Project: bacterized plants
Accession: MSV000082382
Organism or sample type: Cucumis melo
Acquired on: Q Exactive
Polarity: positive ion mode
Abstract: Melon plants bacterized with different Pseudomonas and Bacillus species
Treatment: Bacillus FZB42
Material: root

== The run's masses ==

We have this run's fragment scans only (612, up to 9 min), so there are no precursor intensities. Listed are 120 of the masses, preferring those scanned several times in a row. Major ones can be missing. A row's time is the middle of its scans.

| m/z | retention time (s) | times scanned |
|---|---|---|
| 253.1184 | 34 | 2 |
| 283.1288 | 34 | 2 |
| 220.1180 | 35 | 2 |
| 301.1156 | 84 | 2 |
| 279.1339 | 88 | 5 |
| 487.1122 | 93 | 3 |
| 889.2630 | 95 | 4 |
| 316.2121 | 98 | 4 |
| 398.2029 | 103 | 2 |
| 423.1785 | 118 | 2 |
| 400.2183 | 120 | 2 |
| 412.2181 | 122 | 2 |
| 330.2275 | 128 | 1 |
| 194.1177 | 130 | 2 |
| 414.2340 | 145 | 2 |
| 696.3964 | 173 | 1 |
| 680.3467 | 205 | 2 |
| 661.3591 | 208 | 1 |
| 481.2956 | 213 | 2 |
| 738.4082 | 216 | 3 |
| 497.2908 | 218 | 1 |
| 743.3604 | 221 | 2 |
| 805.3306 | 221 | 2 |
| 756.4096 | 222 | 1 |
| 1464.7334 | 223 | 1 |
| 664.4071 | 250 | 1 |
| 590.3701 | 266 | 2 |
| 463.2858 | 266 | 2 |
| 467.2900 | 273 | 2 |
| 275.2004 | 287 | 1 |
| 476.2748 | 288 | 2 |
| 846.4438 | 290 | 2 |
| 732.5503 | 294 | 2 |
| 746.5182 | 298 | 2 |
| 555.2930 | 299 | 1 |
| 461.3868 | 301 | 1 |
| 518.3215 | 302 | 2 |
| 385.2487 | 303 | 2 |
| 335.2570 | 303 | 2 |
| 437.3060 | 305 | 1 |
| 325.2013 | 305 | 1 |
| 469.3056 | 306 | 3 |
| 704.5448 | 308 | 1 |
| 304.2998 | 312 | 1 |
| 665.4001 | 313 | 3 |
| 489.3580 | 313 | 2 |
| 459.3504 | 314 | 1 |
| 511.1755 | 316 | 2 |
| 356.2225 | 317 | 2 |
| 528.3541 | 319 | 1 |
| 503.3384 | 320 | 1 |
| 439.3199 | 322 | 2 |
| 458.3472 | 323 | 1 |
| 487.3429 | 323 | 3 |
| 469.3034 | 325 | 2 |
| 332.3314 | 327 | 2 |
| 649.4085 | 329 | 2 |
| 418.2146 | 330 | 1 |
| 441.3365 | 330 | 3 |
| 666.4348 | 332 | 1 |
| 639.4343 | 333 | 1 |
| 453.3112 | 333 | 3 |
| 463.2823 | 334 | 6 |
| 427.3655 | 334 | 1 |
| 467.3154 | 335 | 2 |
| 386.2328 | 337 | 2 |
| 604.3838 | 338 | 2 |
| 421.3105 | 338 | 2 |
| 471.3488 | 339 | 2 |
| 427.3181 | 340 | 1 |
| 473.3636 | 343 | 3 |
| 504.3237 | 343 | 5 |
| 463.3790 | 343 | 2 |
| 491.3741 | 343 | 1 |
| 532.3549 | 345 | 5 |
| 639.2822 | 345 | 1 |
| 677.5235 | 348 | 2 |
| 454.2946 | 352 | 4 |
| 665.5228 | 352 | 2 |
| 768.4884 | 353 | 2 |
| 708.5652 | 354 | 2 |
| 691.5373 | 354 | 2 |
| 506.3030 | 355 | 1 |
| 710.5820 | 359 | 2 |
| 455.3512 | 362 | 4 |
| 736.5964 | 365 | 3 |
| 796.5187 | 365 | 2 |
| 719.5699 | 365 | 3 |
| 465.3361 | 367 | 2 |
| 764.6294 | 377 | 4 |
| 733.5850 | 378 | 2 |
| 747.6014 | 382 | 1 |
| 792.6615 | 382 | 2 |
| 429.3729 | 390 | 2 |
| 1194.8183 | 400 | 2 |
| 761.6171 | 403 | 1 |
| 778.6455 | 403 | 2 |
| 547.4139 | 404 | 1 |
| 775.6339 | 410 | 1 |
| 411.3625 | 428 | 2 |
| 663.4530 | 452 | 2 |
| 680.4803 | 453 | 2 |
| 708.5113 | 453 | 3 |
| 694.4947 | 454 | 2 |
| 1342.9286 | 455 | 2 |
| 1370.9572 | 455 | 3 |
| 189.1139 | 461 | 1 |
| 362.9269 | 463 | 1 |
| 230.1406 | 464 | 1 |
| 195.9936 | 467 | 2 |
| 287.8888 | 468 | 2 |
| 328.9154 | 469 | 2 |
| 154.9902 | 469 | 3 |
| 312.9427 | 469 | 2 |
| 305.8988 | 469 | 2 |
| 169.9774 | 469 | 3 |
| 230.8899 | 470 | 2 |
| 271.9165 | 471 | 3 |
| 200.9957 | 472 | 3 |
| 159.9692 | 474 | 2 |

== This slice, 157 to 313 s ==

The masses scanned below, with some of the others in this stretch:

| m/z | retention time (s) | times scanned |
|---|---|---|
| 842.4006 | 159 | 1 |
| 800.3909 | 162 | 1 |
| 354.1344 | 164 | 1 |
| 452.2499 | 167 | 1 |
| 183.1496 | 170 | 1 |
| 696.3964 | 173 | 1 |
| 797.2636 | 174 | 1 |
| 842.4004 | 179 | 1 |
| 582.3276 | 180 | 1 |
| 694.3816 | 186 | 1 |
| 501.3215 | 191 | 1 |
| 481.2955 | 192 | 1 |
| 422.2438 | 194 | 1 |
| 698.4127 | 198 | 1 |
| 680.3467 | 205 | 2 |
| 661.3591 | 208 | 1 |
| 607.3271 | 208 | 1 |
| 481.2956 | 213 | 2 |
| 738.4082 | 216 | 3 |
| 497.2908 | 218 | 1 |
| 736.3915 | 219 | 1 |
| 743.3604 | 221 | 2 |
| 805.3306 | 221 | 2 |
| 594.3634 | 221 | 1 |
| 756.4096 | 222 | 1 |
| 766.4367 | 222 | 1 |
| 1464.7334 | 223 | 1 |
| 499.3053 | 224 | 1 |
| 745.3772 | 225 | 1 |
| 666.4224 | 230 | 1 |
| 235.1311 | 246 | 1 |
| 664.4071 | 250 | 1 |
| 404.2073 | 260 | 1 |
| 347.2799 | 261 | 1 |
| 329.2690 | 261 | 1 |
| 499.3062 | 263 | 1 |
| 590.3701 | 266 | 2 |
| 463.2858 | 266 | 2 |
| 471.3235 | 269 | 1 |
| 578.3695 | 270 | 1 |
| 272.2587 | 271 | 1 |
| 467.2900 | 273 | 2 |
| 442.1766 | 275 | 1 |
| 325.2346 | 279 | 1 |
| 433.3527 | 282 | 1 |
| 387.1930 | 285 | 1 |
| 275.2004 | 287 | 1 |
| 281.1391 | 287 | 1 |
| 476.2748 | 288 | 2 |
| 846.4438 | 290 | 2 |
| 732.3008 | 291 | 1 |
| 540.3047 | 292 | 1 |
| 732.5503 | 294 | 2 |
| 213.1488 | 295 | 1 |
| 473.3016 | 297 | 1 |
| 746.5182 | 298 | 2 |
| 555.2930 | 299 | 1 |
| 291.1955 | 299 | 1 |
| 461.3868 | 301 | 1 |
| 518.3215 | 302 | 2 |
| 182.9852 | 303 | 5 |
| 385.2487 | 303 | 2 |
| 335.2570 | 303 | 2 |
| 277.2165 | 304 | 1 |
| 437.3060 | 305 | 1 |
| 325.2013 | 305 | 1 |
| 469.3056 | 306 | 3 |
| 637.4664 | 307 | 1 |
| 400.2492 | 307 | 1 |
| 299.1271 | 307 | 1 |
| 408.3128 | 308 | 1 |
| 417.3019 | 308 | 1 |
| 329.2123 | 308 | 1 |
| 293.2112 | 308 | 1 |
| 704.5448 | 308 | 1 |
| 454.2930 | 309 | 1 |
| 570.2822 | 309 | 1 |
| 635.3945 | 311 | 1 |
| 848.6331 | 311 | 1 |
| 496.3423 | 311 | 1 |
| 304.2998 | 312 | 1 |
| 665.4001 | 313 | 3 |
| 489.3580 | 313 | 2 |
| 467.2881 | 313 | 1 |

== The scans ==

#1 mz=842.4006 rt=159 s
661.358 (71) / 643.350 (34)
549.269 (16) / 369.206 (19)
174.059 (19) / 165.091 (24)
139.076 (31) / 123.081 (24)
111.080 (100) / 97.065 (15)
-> Small ions: 123.081 C8H11O+, 111.080 C7H11O+, 97.065 C6H9O+.

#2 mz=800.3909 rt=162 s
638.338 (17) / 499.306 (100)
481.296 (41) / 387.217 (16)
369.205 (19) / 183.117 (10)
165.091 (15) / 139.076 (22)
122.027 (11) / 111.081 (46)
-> Likely formula C39H61NO14S ([M+H]+, ion C39H62NO14S+). Class: Steroids and steroid derivatives.
Peak assignments:
111.081 = C7H11O+
122.027 = C3H8NO2S+
139.076 = C8H11O2+
165.091 = C10H13O2+
183.117 = C14H15+
369.205 = C23H29O4+
387.217 = C23H31O5+
481.296 = C30H41O5+
499.306 = C30H43O6+
Structure candidates for C39H61NO14S [M+H]+, most likely first:
CC1(C)C(=O)C(OC2OC(CO)C(O)C(O)C2O)CC2C1=CCC1C2(C)C(=O)CC2(C)C(C(C)(O)C(=O)CC(SCC(N)C(=O)O)C(C)(C)O)C(O)CC12C (in silico) 14%
something else 86%

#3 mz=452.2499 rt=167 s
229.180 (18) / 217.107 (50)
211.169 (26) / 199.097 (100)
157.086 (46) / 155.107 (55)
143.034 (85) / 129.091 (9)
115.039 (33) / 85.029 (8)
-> Likely formula C20H34O10 ([M+NH4]+, ion C20H38NO10+).
Peak assignments:
85.029 = C4H5O2+
115.039 = C5H7O3+
129.091 = C7H13O2+
143.034 = C6H7O4+
155.107 = C9H15O2+
157.086 = C8H13O3+
199.097 = C10H15O4+
211.169 = C13H23O2+
217.107 = C10H17O5+
229.180 = C13H25O3+

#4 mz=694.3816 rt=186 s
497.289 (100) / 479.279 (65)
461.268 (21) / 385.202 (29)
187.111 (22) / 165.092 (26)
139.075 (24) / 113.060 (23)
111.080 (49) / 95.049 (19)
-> C36H52O12, [M+NH4]+: Cucurbitacine I glucoside or an isomer (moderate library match). CC(C)(O)C=CC(=O)C(C)(O)C1C(O)CC2(C)C3CC=C4C(C=C(OC5OC(CO)C(O)C(O)C5O)C(=O)C4(C)C)C3(C)C(=O)CC12C. Compound class: Lipids and lipid-like molecules / Steroids and steroid derivatives.
Peak assignments:
111.080 = C7H11O+
113.060 = C6H9O2+
139.075 = C8H11O2+
165.092 = C10H13O2+
385.202 = C23H29O5+
497.289 = C30H41O6+

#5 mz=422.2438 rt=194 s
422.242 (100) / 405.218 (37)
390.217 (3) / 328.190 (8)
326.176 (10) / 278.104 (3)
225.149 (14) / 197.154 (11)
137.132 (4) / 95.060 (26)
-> Ion formula probably C25H32N3O3+.
Peak assignments:
95.060 = C5H7N2+
137.132 = C10H17+
197.154 = C12H21O2+
225.149 = C13H21O3+
326.176 = C20H24NO3+
328.190 = C20H26NO3+
390.217 = C24H28N3O2+
405.218 = C25H29N2O3+
422.242 = C25H32N3O3+ (precursor)

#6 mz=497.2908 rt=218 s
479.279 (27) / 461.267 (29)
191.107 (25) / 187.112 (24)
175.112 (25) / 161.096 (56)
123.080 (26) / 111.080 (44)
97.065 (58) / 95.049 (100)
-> Ion formula C30H41O6+; adduct and structure open. Class: Steroids and steroid derivatives.
Peak assignments:
95.049 = C6H7O+
97.065 = C6H9O+
111.080 = C7H11O+
123.080 = C8H11O+
161.096 = C11H13O+
175.112 = C12H15O+
187.112 = C13H15O+
191.107 = C12H15O2+
461.267 = C30H37O4+
479.279 = C30H39O5+

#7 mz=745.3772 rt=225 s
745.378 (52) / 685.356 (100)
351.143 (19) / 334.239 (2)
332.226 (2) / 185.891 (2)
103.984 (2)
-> Ion formula C38H58NaO13+; adduct and structure open.
Peak assignments:
685.356 = C36H54NaO11+
745.378 = C38H58NaO13+ (precursor)
Structure candidates for C38H58O13 [M+Na]+, most likely first:
Arvenin II, CC(=O)OC(C)(C)CCC(=O)C(C)(O)C1C(O)CC2(C)C3CC=C4C(CC(OC5OC(CO)C(O)C(O)C5O)C(=O)C4(C)C)C3(C)C(=O)CC12C 32%
CC(=O)OC(C)(C)CCC(=O)C(C)(O)C1C(OC2OC(CO)C(O)C(O)C2O)CC2(C)C3CC=C4C(CC(O)C(=O)C4(C)C)C3(C)C(=O)CC12C (in silico) 3%
CC(=O)OC1CC2(C)C3CC=C4C(CC(OC5OC(CO)C(O)C(O)C5O)C(=O)C4(C)C)C3(C)C(=O)CC2(C)C1C(C)(O)C(=O)CCC(C)(C)O (in silico) 3%
something else 62%

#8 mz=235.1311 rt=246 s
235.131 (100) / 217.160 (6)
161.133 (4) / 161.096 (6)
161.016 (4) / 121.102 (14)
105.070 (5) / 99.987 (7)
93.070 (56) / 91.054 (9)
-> Ion formula C12H20NaO3+; adduct and structure open. This ion alone may not settle the call.
Peak assignments:
91.054 = C7H7+
93.070 = C7H9+
105.070 = C8H9+
121.102 = C9H13+
161.096 = C11H13O+
161.133 = C12H17+
235.131 = C12H20NaO3+ (precursor)

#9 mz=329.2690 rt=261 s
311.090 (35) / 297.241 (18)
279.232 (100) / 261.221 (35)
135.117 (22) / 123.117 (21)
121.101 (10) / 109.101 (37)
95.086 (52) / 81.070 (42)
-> Likely formula C19H36O4 ([M+H]+, ion C19H37O4+).
Peak assignments:
81.070 = C6H9+
95.086 = C7H11+
109.101 = C8H13+
121.101 = C9H13+
123.117 = C9H15+
135.117 = C10H15+
261.221 = C18H29O+
279.232 = C18H31O2+
297.241 = C18H33O3+

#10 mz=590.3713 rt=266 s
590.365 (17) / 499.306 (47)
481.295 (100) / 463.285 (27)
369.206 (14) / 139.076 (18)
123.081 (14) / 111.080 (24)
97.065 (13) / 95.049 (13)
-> [M+NH4]+ of C33H48O8; best candidate, uncertain: CCC(=O)OC(C)(C)C=CC(=O)C(C)(O)C1C(O)CC2(C)C3CC=C4C(CC(O)C(=O)C4(C)C)C3(C)C(=O)CC12C. Class: Steroids and steroid derivatives.
Peak assignments:
95.049 = C6H7O+
97.065 = C6H9O+
111.080 = C7H11O+
123.081 = C8H11O+
139.076 = C8H11O2+
369.206 = C23H29O4+
463.285 = C30H39O4+
481.295 = C30H41O5+
499.306 = C30H43O6+
590.365 = C33H52NO8+ (precursor)
Structure candidates for C33H48O8 [M+NH4]+, most likely first:
CCC(=O)OC(C)(C)C=CC(=O)C(C)(O)C1C(O)CC2(C)C3CC=C4C(CC(O)C(=O)C4(C)C)C3(C)C(=O)CC12C 62%
something else 38%

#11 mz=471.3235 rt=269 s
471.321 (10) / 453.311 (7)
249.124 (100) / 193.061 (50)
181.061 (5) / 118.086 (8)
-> Tentative formulas, best first: C28H43N2O4+, score 0.51. Top candidate: [M+H]+ of C28H42N2O4. If C28H43N2O4+: fragment formulas: 453.311 C28H41N2O3+, 249.124 C13H17N2O3+, 193.061 C9H9N2O3+, 181.061 C8H9N2O3+, 118.086 C5H12NO2+.

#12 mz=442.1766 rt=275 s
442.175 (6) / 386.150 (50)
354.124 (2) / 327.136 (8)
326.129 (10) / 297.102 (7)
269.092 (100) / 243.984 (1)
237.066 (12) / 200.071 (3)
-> Ion formula probably C26H24N3O4+.
Peak assignments:
237.066 = C14H9N2O2+
269.092 = C15H13N2O3+
297.102 = C20H13N2O+
326.129 = C21H16N3O+
386.150 = C23H20N3O3+
442.175 = C26H24N3O4+ (precursor)

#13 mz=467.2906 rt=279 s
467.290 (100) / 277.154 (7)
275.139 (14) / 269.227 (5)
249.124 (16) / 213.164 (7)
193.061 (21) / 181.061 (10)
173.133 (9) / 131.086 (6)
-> Tentative formulas, best first: C28H39N2O4+, score 0.83. Top candidate: [M+H]+ of C28H38N2O4. If C28H39N2O4+: fragments: 277.154 C15H21N2O3+, 275.139 C15H19N2O3+, 269.227 C20H29+, 249.124 C13H17N2O3+, 213.164 C16H21+, 193.061 C9H9N2O3+, 181.061 C8H9N2O3+, 173.133 C13H17+, 131.086 C10H11+.

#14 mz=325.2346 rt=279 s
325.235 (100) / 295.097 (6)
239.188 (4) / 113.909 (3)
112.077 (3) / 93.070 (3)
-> Ion formula C17H34NaO4+; adduct and structure open. This ion alone may not settle the call.

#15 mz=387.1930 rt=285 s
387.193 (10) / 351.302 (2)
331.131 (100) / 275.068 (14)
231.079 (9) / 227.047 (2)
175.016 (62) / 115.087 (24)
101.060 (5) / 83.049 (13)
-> Precursor loses C4H8 to 331.131. Small ions: 115.087 C5H11N2O+, 101.060 C5H9O2+, 83.049 C5H7O+.

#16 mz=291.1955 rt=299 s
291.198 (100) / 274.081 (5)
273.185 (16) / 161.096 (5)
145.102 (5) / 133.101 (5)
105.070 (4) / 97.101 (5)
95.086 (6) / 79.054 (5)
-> Precursor loses H2O to 273.185. Small ions: 145.102 C11H13+, 133.101 C10H13+, 105.070 C8H9+, 97.101 C7H13+, 95.086 C7H11+, 79.054 C6H7+.

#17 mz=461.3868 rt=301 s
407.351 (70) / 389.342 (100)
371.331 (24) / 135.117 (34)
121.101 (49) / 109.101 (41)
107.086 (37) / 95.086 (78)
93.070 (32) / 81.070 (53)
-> Likely formula C26H52O6 ([M+H]+, ion C26H53O6+).
Peak assignments:
81.070 = C6H9+
93.070 = C7H9+
95.086 = C7H11+
107.086 = C8H11+
109.101 = C8H13+
121.101 = C9H13+
135.117 = C10H15+
371.331 = C26H43O+
389.342 = C26H45O2+
407.351 = C26H47O3+
Structure candidates for C26H52O6 [M+H]+, most likely first:
2,16,17,21-tetrahydroxyhexacosanoic acid, CCCCCC(O)CCCC(O)C(O)CCCCCCCCCCCCCC(O)C(=O)O 11%
[1,2,2,3,3-pentakis(hydroxymethyl)cycloicosyl]methanol, OCC1(CO)CCCCCCCCCCCCCCCCCC(CO)(CO)C1(CO)CO 3%
something else 86%

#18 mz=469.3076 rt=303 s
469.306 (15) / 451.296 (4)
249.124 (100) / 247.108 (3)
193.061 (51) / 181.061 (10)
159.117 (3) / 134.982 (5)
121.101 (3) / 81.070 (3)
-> Tentative formulas, best first: C28H41N2O4+, score 0.65. Top candidate: [M+H]+ of C28H40N2O4. If C28H41N2O4+: assigned product ions: 451.296 C28H39N2O3+, 249.124 C13H17N2O3+, 193.061 C9H9N2O3+, 181.061 C8H9N2O3+.

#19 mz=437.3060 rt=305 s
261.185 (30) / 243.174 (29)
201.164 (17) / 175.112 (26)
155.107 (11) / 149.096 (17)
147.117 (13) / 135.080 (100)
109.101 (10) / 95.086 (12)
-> Ion formula C29H41O3+; adduct and structure open.
Peak assignments:
95.086 = C7H11+
109.101 = C8H13+
135.080 = C9H11O+
147.117 = C11H15+
149.096 = C10H13O+
155.107 = C9H15O2+
175.112 = C12H15O+
201.164 = C15H21+
243.174 = C17H23O+
261.185 = C17H25O2+

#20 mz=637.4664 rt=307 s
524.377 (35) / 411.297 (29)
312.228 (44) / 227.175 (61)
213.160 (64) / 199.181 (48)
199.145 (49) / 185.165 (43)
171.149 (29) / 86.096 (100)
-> Small ions: 86.096 C5H12N+.

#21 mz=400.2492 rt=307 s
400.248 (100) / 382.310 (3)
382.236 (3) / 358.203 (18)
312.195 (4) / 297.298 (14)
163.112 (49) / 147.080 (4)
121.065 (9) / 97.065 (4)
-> Ion formula probably C24H34NO4+.
Peak assignments:
97.065 = C6H9O+
121.065 = C8H9O+
147.080 = C10H11O+
163.112 = C11H15O+
312.195 = C20H26NO2+
358.203 = C21H28NO4+
382.236 = C24H32NO3+
400.248 = C24H34NO4+ (precursor)

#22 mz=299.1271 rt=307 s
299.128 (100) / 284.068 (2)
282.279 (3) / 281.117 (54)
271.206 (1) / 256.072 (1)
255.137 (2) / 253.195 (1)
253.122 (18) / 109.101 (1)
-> Ion formula C18H19O4+; adduct and structure open.
Peak assignments:
253.122 = C17H17O2+
281.117 = C18H17O3+
299.128 = C18H19O4+ (precursor)
Structure candidates for C18H18O4 [M+H]+, most likely first:
Cc1c2c(cc3c1C(C)(C)C(=O)O3)C=C(C(C)C)C(=O)C2=O 5%
Cc1cc2c(cc1O)C13CCC(OC1=O)C(C)(C)C3=CC2=O (in silico) 4%
Cc1cc2c(c3c1OC(O)C3O)-c1ccc(O)c(C)c1CC2 4%
something else 87%

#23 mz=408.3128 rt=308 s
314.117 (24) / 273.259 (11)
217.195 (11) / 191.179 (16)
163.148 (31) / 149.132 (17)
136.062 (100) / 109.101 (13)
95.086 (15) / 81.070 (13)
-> Likely formula C25H37N5 ([M+H]+, ion C25H38N5+).
Peak assignments:
81.070 = C6H9+
95.086 = C7H11+
109.101 = C8H13+
136.062 = C5H6N5+
149.132 = C11H17+
163.148 = C12H19+
191.179 = C14H23+
217.195 = C16H25+
273.259 = C20H33+
Structure candidates for C25H37N5 [M+H]+, most likely first:
C=C1CCC2C(C)(C)CCCC2(C)C1CCC(C)=CCn1cnc2ncnc(N)c21 (in silico) 7%
CC(C)=CCCC(C)=CCCC(C)=CCCC(C)=CCn1cnc2ncnc(N)c21 5%
CC(=CCn1cnc2ncnc(N)c21)CCC1(C)C(C)CCC2(C)C(C)=CCCC21 (in silico) 4%
CC(=CCn1cnc2ncnc(N)c21)CCC1(C)C2=CCCC(C)(C)C2CCC1C (in silico) 3%
something else 81%

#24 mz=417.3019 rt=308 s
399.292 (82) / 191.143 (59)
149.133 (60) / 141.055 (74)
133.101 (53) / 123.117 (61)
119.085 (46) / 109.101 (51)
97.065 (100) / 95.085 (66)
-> Ion formula probably C26H41O4+.
Peak assignments:
95.085 = C7H11+
97.065 = C6H9O+
109.101 = C8H13+
119.085 = C9H11+
123.117 = C9H15+
133.101 = C10H13+
141.055 = C7H9O3+
149.133 = C11H17+
191.143 = C13H19O+

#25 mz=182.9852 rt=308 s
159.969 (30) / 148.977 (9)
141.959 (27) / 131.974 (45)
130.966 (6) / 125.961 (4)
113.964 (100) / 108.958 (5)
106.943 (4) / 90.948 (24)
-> Probably not a sample metabolite as such: iron adduct ion, FeC5H7N2O2+.

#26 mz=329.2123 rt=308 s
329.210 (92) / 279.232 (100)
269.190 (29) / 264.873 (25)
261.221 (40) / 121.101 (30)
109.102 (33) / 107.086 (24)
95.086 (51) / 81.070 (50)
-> Ion formula probably C21H29O3+.
Peak assignments:
81.070 = C6H9+
95.086 = C7H11+
107.086 = C8H11+
109.102 = C8H13+
121.101 = C9H13+
269.190 = C19H25O+
329.210 = C21H29O3+ (precursor)

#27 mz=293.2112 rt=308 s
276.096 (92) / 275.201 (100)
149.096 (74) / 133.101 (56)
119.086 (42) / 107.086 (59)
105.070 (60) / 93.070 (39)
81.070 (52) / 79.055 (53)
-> Likely the lipid FA 18:4;O (C18H28O3, [M+H]+).
Peak assignments:
79.055 = C6H7+
81.070 = C6H9+
93.070 = C7H9+
105.070 = C8H9+
107.086 = C8H11+
119.086 = C9H11+
133.101 = C10H13+
149.096 = C10H13O+
275.201 = C18H27O2+

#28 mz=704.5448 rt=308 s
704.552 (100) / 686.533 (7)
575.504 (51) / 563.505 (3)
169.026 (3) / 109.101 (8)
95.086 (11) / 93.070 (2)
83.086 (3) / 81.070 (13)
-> Precursor loses H2O to 686.533, C5H7NO3 to 575.504. Small ions: 109.101 C8H13+, 95.086 C7H11+, 83.086 C6H11+, 81.070 C6H9+. Tentative formulas, best first: C40H75NNaO7+, score 0.15.

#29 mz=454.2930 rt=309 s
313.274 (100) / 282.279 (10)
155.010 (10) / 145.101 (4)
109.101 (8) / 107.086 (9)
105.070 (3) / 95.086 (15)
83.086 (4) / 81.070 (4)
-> lysophosphatidylethanolamine; LPE 16:0; C21H44NO7P; [M+H]+. Branching and the place of the chain on the backbone are not determined.
Peak assignments:
81.070 = C6H9+
95.086 = C7H11+
107.086 = C8H11+
109.101 = C8H13+
145.101 = C11H13+
155.010 = C3H8O5P+
282.279 = C18H36NO+
313.274 = C19H37O3+

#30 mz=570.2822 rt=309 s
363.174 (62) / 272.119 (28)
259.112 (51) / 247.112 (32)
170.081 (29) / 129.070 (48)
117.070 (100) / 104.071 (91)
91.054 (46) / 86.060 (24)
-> Small ions: 129.070 C10H9+, 117.070 C9H9+, 104.071 C4H10NO2+, 91.054 C7H7+, 86.060 C4H8NO+. Tentative formulas, best first: C28H45NO9P+, score 0.31; C30H40N3O8+, score 0.12.

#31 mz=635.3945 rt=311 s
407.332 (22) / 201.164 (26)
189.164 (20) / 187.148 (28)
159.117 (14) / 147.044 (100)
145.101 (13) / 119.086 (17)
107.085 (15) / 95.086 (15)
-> Likely formula C39H54O7 ([M+H]+, ion C39H55O7+). Class: Prenol lipids.
Peak assignments:
95.086 = C7H11+
107.085 = C8H11+
119.086 = C9H11+
145.101 = C11H13+
147.044 = C9H7O2+
159.117 = C12H15+
187.148 = C14H19+
189.164 = C14H21+
201.164 = C15H21+
407.332 = C29H43O+
Structure candidates for C39H54O7 [M+H]+, most likely first:
3-O-trans-p-coumaroyltormentic acid, CC1CCC2(C(=O)O)CCC3(C)C(=CCC4C5(C)CC(O)C(OC(=O)C=Cc6ccc(O)cc6)C(C)(C)C5CCC43C)C2C1(C)O 17%
3-O-Coumaroylarjunolic acid, CC1(C)CCC2(C(=O)O)CCC3(C)C(=CCC4C5(C)CC(O)C(OC(=O)C=Cc6ccc(O)cc6)C(C)(CO)C5CCC43C)C2C1 4%
CC1(C)CCC2(C(=O)O)CCC3(C)C(=CCC4C5(C)CC(O)C(O)C(C)(COC(=O)C=Cc6ccc(O)cc6)C5CCC43C)C2C1 4%
3-O-Coumaroylasiatic acid, CC1CCC2(C(=O)O)CCC3(C)C(=CCC4C5(C)CC(O)C(OC(=O)C=Cc6ccc(O)cc6)C(C)(CO)C5CCC43C)C2C1C 3%
something else 72%

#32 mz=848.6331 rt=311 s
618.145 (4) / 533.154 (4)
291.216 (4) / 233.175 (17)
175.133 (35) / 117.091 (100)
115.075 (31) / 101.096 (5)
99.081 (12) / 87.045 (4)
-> Likely CC(O)COC(C)COC(C)COC(C)COC(C)COC(C)COC(C)COC(C)COC(C)COC(C)COC(C)COC(C)COC(C)COC(C)CO (C42H86O15, [M+NH4]+). Class: Organooxygen compounds.
Peak assignments:
99.081 = C6H11O+
101.096 = C6H13O+
115.075 = C6H11O2+
117.091 = C6H13O2+
175.133 = C9H19O3+
233.175 = C12H25O4+
Structure candidates for C42H86O15 [M+NH4]+, most likely first:
CC(O)COC(C)COC(C)COC(C)COC(C)COC(C)COC(C)COC(C)COC(C)COC(C)COC(C)COC(C)COC(C)COC(C)CO 78%
something else 22%

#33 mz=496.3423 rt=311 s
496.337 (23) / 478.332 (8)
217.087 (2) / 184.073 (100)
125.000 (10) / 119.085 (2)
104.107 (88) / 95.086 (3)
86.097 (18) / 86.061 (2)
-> [M]+ of LPC 16:0, C24H51NO7P; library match, given at the level the spectrum supports. Class: lysophosphatidylcholine.
Peak assignments:
86.097 = C5H12N+
104.107 = C5H14NO+
125.000 = C2H6O4P+
184.073 = C5H15NO4P+
496.337 = C24H51NO7P+ (precursor)

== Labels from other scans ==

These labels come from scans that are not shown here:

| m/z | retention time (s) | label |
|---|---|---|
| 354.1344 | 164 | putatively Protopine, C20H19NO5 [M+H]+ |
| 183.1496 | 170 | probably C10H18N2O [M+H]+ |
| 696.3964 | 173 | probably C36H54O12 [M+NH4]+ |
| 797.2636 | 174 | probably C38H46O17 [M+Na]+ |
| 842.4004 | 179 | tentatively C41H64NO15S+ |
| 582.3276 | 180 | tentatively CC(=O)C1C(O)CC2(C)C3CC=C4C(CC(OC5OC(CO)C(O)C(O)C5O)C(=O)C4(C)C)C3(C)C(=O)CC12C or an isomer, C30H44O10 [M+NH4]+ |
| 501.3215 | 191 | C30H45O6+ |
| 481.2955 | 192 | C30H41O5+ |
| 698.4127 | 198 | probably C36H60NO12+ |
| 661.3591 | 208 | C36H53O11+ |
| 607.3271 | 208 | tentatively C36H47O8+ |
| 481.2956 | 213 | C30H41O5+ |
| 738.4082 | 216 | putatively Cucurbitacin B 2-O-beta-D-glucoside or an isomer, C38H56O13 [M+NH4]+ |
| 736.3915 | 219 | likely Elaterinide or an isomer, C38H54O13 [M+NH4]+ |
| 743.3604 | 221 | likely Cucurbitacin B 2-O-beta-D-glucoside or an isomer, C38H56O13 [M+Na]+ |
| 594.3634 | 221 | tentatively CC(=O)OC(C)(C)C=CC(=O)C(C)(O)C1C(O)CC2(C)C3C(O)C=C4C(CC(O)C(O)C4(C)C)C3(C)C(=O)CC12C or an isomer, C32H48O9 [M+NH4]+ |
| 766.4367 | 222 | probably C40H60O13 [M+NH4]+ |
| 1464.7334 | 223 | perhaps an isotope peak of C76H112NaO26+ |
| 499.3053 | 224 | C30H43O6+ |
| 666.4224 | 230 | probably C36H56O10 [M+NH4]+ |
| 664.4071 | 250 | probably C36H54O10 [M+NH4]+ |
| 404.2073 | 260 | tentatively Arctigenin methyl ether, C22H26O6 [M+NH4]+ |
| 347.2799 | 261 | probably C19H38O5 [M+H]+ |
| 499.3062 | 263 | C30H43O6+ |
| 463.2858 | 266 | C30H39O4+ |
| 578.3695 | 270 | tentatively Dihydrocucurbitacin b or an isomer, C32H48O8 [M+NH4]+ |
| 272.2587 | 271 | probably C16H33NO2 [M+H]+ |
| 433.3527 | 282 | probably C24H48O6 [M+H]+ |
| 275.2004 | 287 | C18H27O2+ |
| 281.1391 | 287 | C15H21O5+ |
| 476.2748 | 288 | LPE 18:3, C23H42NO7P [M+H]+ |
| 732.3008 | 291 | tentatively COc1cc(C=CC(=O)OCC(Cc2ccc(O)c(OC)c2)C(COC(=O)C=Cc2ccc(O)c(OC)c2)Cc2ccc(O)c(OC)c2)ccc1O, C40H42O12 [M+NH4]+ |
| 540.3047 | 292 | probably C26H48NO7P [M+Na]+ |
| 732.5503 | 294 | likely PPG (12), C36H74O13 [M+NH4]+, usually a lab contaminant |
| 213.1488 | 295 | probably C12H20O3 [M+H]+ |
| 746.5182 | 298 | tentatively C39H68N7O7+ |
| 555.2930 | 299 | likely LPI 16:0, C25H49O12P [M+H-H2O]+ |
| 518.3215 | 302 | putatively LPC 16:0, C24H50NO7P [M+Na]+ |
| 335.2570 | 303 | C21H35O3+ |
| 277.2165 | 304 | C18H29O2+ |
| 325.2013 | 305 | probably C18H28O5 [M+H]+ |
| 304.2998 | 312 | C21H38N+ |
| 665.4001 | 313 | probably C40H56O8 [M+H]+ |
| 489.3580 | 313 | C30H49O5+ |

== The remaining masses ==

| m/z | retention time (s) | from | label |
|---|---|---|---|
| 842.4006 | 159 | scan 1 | unlabelled |
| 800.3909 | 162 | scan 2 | probably C39H61NO14S [M+H]+ |
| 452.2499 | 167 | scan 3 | probably C20H34O10 [M+NH4]+ |
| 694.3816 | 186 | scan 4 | tentatively Cucurbitacine I glucoside or an isomer, C36H52O12 [M+NH4]+ |
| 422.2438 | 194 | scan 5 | tentatively C25H32N3O3+ |
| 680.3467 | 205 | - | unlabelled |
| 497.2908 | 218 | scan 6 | C30H41O6+ |
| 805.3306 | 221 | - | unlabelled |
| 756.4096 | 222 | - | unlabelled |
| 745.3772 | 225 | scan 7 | C38H58NaO13+ |
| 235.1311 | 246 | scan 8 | probably C12H20NaO3+ |
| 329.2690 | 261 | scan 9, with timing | probably [M+H-H2O]+ of the molecule that gives 347.2799 (C19H38O5) |
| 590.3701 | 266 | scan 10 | tentatively CCC(=O)OC(C)(C)C=CC(=O)C(C)(O)C1C(O)CC2(C)C3CC=C4C(CC(O)C(=O)C4(C)C)C3(C)C(=O)CC12C, C33H48O8 [M+NH4]+ |
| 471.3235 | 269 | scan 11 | unlabelled |
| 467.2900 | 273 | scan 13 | unlabelled |
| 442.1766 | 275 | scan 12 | tentatively C26H24N3O4+ |
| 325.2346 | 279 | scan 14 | probably C17H34NaO4+ |
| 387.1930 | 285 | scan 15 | unlabelled |
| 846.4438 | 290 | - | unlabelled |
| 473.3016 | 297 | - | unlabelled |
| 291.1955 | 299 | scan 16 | unlabelled |
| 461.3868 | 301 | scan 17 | probably C26H52O6 [M+H]+ |
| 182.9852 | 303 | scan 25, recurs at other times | probably an iron adduct ion (perhaps background, or a peak's tail) |
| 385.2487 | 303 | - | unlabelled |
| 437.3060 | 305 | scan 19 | C29H41O3+ |
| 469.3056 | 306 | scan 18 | unlabelled |
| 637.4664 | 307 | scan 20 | unlabelled |
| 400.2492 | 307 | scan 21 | tentatively C24H34NO4+ |
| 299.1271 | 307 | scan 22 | C18H19O4+ |
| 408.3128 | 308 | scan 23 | probably C25H37N5 [M+H]+ |
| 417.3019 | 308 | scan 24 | tentatively C26H41O4+ |
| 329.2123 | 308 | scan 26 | tentatively C21H29O3+ |
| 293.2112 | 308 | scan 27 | likely FA 18:4;O, C18H28O3 [M+H]+ |
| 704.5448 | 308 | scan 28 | unlabelled |
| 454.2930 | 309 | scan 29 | LPE 16:0, C21H44NO7P [M+H]+ |
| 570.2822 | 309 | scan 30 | unlabelled |
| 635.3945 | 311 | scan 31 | probably C39H54O7 [M+H]+ |
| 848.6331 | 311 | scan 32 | likely CC(O)COC(C)COC(C)COC(C)COC(C)COC(C)COC(C)COC(C)COC(C)COC(C)COC(C)COC(C)COC(C)COC(C)CO, C42H86O15 [M+NH4]+, usually a lab contaminant |
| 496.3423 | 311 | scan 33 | putatively LPC 16:0, C24H51NO7P [M]+ |
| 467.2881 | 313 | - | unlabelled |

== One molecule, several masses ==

- At 261 s, 2 masses probably come from one molecule, C19H38O5: 347.2799 [M+H]+ and 329.2690 [M+H-H2O]+.